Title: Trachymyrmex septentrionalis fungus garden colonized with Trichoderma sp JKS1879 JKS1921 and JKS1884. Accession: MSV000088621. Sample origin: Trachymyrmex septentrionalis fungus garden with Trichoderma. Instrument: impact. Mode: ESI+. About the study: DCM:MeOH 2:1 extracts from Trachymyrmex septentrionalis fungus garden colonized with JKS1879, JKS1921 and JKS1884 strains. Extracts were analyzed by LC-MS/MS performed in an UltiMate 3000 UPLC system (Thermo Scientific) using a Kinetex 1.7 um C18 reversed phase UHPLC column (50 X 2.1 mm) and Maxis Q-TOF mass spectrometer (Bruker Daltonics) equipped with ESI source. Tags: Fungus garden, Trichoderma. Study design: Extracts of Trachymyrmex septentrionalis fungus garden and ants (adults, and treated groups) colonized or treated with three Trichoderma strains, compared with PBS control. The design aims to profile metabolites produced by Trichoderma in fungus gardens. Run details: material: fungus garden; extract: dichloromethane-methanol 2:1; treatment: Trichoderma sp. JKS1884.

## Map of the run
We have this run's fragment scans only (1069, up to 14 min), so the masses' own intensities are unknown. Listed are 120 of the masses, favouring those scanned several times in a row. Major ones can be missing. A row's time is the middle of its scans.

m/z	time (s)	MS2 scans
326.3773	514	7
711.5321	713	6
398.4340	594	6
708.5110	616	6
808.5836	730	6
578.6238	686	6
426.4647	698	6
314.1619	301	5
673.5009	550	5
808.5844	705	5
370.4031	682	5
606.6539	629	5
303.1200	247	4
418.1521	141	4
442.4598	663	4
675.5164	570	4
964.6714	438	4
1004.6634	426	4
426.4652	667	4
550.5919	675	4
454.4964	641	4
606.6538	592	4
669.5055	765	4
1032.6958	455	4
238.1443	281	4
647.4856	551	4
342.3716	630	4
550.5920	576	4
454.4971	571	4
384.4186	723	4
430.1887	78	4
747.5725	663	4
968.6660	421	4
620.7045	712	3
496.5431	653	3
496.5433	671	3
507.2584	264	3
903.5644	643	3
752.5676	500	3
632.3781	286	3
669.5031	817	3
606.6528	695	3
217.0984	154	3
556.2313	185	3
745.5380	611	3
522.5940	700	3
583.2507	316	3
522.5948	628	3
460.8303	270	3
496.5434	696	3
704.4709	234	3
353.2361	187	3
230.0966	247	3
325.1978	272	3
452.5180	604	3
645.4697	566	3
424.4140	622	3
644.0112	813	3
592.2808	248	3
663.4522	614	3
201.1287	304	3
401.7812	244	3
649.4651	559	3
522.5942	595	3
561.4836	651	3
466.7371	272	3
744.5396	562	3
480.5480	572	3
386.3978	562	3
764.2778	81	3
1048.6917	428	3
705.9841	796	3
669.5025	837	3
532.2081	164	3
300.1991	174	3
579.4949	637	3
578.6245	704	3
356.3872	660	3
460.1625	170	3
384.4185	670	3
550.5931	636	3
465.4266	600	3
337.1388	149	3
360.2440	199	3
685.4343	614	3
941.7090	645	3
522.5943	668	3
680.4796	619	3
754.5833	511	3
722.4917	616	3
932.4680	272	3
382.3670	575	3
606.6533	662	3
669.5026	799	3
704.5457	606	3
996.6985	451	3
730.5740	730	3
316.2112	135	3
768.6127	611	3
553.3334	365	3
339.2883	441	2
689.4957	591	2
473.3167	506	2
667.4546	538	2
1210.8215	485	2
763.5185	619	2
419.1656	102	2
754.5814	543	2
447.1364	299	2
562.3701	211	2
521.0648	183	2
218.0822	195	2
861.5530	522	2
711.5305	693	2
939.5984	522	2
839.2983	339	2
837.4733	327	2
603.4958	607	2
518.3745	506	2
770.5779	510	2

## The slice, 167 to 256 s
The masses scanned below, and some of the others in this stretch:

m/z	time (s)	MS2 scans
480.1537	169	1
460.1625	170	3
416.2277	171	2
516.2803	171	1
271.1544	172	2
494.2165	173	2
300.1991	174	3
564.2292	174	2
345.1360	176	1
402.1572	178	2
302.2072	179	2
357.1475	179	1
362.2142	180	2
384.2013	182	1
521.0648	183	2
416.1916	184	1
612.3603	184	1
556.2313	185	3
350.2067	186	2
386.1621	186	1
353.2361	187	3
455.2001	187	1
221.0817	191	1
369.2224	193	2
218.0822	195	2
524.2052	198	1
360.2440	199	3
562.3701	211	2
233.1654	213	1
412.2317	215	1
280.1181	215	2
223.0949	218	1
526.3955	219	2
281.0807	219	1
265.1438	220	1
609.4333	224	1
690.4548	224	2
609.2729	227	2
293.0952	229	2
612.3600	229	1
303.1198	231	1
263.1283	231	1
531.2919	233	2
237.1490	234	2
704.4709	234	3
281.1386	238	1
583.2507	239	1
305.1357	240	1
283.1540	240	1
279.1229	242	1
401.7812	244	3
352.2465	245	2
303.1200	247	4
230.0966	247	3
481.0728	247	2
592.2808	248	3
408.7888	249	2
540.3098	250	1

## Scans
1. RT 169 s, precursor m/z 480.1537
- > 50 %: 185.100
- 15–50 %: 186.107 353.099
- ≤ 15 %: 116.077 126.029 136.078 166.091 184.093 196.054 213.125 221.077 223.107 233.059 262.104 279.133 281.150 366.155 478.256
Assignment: Low-mass fragments fit 136.078 C8H10NO+. No formula scored well. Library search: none.

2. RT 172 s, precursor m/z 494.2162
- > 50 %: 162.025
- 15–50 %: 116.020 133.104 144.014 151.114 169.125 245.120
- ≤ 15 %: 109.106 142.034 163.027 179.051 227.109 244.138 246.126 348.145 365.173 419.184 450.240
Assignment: C20H36N3O9S+; most likely C20H35N3O9S as [M+H]+. No structure assigned.
Peak formulas, by exact mass: 142.034 C2H8NO6+; 162.025 C8H6N2S+•; 179.051 C13H7O+; 244.138 C12H22NO2S+; 419.184 C18H31N2O7S+ loss of C2H5NO2
Chance of each structure for C20H35N3O9S [M+H]+: NC(CCC(=O)NC(CSC(CCCCCCCO)CC(=O)O)C(=O)NCC(=O)O)C(=O)O (in silico): 0.18; none of these: 0.82

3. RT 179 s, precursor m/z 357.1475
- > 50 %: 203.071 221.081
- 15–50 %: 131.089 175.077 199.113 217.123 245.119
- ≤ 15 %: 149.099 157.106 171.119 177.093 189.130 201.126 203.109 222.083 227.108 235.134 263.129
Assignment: Low-mass fragments fit 171.119 C13H15+. Formula candidates: C16H25N2O5S+ 0.22. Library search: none.

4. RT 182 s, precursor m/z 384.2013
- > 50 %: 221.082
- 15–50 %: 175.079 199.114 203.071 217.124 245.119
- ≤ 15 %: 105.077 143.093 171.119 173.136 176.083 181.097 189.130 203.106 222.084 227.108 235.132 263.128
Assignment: Best ion formula, uncertain: C19H30NO7+.
Peak formulas, by exact mass: 199.114 C14H15O+; 203.071 C12H11O3+; 203.106 C13H15O2+; 217.124 C14H17O2+; 221.082 C12H13O4+; 263.128 C15H19O4+

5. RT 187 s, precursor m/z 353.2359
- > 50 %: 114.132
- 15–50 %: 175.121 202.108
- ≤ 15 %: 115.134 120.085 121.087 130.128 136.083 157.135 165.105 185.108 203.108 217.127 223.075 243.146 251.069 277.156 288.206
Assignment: Low-mass fragments fit 157.135 C8H17N2O+, 121.087 C5H13O3+. No formula scored well. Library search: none.

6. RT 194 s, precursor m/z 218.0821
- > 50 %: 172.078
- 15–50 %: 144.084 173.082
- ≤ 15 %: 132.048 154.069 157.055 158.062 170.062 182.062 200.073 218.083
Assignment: C12H12NO3+; most likely C12H11NO3 as [M+H]+. No structure assigned.
Peak formulas, by exact mass: 170.062 C11H8NO+ loss of CH4O2; 172.078 C11H10NO+ loss of CH2O2; 200.073 C12H10NO2+ loss of H2O; 218.083 precursor

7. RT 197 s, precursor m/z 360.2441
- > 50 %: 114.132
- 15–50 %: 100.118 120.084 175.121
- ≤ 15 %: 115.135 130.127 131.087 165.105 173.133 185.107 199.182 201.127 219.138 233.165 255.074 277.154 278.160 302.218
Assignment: Low-mass fragments fit 173.133 C13H17+, 131.087 C10H11+. No formula scored well. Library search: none.

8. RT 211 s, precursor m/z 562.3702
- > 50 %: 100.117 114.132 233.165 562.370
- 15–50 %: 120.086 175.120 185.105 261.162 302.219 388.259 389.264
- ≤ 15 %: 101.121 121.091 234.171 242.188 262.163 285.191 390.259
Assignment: Best ion formula, uncertain: C28H48N7O5+.
Peak formulas, by exact mass: 175.120 C6H15N4O2+; 185.105 C7H13N4O2+; 242.188 C12H24N3O2+; 261.162 C15H21N2O2+; 302.219 C13H28N5O3+; 390.259 C25H32N3O+; 562.370 precursor

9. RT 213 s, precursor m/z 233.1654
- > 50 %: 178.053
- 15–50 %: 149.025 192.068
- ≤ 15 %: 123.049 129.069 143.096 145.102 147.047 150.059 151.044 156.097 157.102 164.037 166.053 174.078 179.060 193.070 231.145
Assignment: Low-mass fragments fit 157.102 C12H13+, 145.102 C11H13+. No formula scored well. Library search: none.

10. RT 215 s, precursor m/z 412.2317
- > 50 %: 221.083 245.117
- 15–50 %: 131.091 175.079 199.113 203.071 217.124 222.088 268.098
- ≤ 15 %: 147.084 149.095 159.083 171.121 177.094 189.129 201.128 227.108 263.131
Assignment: Ion formula C21H34NO7+; adduct and structure open.
Peak formulas, by exact mass: 189.129 C13H17O+; 199.113 C14H15O+; 201.128 C14H17O+; 203.071 C12H11O3+; 217.124 C14H17O2+; 221.083 C12H13O4+; 263.131 C15H19O4+

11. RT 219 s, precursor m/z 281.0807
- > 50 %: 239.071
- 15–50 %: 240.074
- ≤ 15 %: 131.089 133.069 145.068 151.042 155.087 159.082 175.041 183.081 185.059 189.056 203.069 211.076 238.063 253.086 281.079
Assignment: C17H13O4+; most likely C17H12O4 as [M+H]+. No structure assigned.
Peak formulas, by exact mass: 175.041 C10H7O3+; 183.081 C13H11O+ loss of C4H2O3; 189.056 C11H9O3+ loss of C6H4O; 211.076 C14H11O2+ loss of C3H2O2; 239.071 C15H11O3+ loss of C2H2O; 281.079 precursor

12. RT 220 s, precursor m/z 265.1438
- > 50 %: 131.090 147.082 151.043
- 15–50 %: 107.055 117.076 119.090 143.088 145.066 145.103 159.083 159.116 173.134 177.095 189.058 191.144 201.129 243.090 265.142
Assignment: Ion formula C15H21O4+; adduct and structure open. A better scan would help confirm this. Much of the strong signal is not assigned to this ion.

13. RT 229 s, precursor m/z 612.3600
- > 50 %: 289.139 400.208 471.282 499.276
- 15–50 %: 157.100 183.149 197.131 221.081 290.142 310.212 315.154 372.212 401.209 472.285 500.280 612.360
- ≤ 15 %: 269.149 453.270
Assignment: C29H50N5O9+; most likely C29H49N5O9 as [M+H]+. No structure assigned. Class: Peptidomimetics.
Peak formulas, by exact mass: 315.154 C9H23N4O8+; 372.212 C12H30N5O8+; 471.282 C22H39N4O7+; 499.276 C23H39N4O8+; 612.360 precursor

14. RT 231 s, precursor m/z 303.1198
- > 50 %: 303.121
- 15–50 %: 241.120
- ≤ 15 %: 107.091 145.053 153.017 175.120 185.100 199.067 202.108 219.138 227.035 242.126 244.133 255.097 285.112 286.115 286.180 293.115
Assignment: C15H20NaO5+; most likely C15H20O5 as [M+Na]+. No structure assigned.
Peak formulas, by exact mass: 153.017 C5H6NaO4+; 241.120 C14H18NaO2+ loss of CH2O3; 285.112 C15H18NaO4+ loss of H2O; 303.121 precursor

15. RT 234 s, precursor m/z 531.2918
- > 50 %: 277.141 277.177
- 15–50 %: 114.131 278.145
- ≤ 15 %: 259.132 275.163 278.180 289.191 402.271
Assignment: Ion formula C28H44NaO8+; adduct and structure open.
Peak formulas, by exact mass: 259.132 C14H20NaO3+; 277.141 C14H22NaO4+; 277.177 C15H26NaO3+

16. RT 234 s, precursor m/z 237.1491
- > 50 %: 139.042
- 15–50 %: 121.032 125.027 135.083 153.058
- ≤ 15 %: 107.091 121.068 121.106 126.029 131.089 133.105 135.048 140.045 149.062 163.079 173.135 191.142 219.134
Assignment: Best ion formula, uncertain: C14H21O3+. This ion alone may not settle the call. Much of the strong signal is not assigned to this ion.

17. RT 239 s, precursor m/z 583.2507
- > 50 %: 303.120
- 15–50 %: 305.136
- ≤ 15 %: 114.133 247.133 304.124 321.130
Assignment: Ion formula C30H40NaO10+; adduct and structure open.

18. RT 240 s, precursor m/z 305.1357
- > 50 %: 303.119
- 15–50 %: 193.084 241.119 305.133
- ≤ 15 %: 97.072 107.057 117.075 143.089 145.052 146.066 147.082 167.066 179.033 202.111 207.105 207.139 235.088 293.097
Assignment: Ion formula C15H22NaO5+; adduct and structure open. This ion alone may not settle the call.

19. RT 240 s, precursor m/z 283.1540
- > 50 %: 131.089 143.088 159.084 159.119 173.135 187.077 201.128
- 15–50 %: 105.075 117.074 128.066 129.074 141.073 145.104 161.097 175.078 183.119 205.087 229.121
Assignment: Ion formula C15H23O5+; adduct and structure open. Much of the strong signal is not assigned to this ion.

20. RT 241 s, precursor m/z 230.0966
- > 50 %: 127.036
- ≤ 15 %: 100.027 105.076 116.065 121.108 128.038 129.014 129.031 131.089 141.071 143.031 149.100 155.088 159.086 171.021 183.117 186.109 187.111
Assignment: Best ion formula, uncertain: C9H16N3O2S+.

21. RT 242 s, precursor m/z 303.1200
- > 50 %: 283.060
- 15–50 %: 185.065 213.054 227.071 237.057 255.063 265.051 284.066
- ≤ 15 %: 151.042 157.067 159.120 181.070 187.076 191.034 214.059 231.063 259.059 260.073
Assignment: Best ion formula, uncertain: C15H20NaO5+. A better scan would help confirm this. Much of the strong signal is not assigned to this ion.

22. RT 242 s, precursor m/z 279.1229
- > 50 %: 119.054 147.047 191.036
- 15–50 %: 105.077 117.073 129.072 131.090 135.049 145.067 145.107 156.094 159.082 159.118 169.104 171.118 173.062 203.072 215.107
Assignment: Low-mass fragments fit 171.118 C13H15+, 159.118 C12H15+. No formula scored well. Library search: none.

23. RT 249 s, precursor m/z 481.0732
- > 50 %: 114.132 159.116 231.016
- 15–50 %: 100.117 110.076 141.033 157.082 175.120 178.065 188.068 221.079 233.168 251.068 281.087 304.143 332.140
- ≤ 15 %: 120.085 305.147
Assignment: Best ion formula, uncertain: C20H21N2O8S2+. A better scan would help confirm this.

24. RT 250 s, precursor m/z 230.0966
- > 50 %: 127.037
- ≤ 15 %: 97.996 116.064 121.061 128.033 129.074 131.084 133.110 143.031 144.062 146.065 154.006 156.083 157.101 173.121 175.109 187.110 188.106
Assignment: Best ion formula, uncertain: C9H16N3O2S+. A better scan would help confirm this.

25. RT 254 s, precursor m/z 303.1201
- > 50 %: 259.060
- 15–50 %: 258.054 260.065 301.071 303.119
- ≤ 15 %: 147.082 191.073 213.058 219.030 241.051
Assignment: Best ion formula, uncertain: C15H20NaO5+. A better scan would help confirm this.
Peak formulas, by exact mass: 147.082 C10H11O+; 259.060 C12H12NaO5+ loss of C3H8; 303.119 precursor

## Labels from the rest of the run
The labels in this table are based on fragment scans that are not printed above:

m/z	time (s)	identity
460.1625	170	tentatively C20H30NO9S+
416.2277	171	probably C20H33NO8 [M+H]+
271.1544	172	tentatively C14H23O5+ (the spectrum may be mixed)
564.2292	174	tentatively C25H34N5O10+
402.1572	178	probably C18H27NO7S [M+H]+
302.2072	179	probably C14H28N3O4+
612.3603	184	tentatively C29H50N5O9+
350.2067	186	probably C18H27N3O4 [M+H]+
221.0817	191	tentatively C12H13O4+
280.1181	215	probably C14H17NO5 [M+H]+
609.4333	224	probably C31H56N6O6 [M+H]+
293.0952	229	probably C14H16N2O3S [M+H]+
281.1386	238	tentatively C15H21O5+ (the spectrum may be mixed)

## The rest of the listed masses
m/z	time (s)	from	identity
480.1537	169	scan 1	not assigned
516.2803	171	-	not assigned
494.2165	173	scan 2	probably C20H35N3O9S [M+H]+
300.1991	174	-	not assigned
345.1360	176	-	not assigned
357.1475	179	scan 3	not assigned
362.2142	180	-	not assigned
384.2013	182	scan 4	tentatively C19H30NO7+
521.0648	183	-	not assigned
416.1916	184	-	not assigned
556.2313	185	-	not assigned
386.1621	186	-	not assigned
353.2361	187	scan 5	not assigned
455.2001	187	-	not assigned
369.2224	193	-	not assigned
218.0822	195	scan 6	probably C12H11NO3 [M+H]+
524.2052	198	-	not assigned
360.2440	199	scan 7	not assigned
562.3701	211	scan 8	tentatively C28H48N7O5+
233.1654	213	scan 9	not assigned
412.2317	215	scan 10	C21H34NO7+
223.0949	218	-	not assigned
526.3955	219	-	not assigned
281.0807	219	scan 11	probably C17H12O4 [M+H]+
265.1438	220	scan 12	probably C15H21O4+ (the spectrum may be mixed)
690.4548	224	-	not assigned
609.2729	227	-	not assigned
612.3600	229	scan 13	probably C29H49N5O9 [M+H]+
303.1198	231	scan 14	probably C15H20O5 [M+Na]+
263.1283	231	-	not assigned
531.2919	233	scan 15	C28H44NaO8+
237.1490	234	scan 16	tentatively C14H21O3+ (the spectrum may be mixed)
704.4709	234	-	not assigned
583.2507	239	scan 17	C30H40NaO10+
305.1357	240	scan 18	probably C15H22NaO5+
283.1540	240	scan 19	probably C15H23O5+ (the spectrum may be mixed)
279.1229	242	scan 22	not assigned
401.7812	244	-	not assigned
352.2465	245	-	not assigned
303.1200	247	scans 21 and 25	tentatively C15H20NaO5+ (the spectrum may be mixed)
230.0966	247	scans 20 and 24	tentatively C9H16N3O2S+
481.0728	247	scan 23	tentatively C20H21N2O8S2+
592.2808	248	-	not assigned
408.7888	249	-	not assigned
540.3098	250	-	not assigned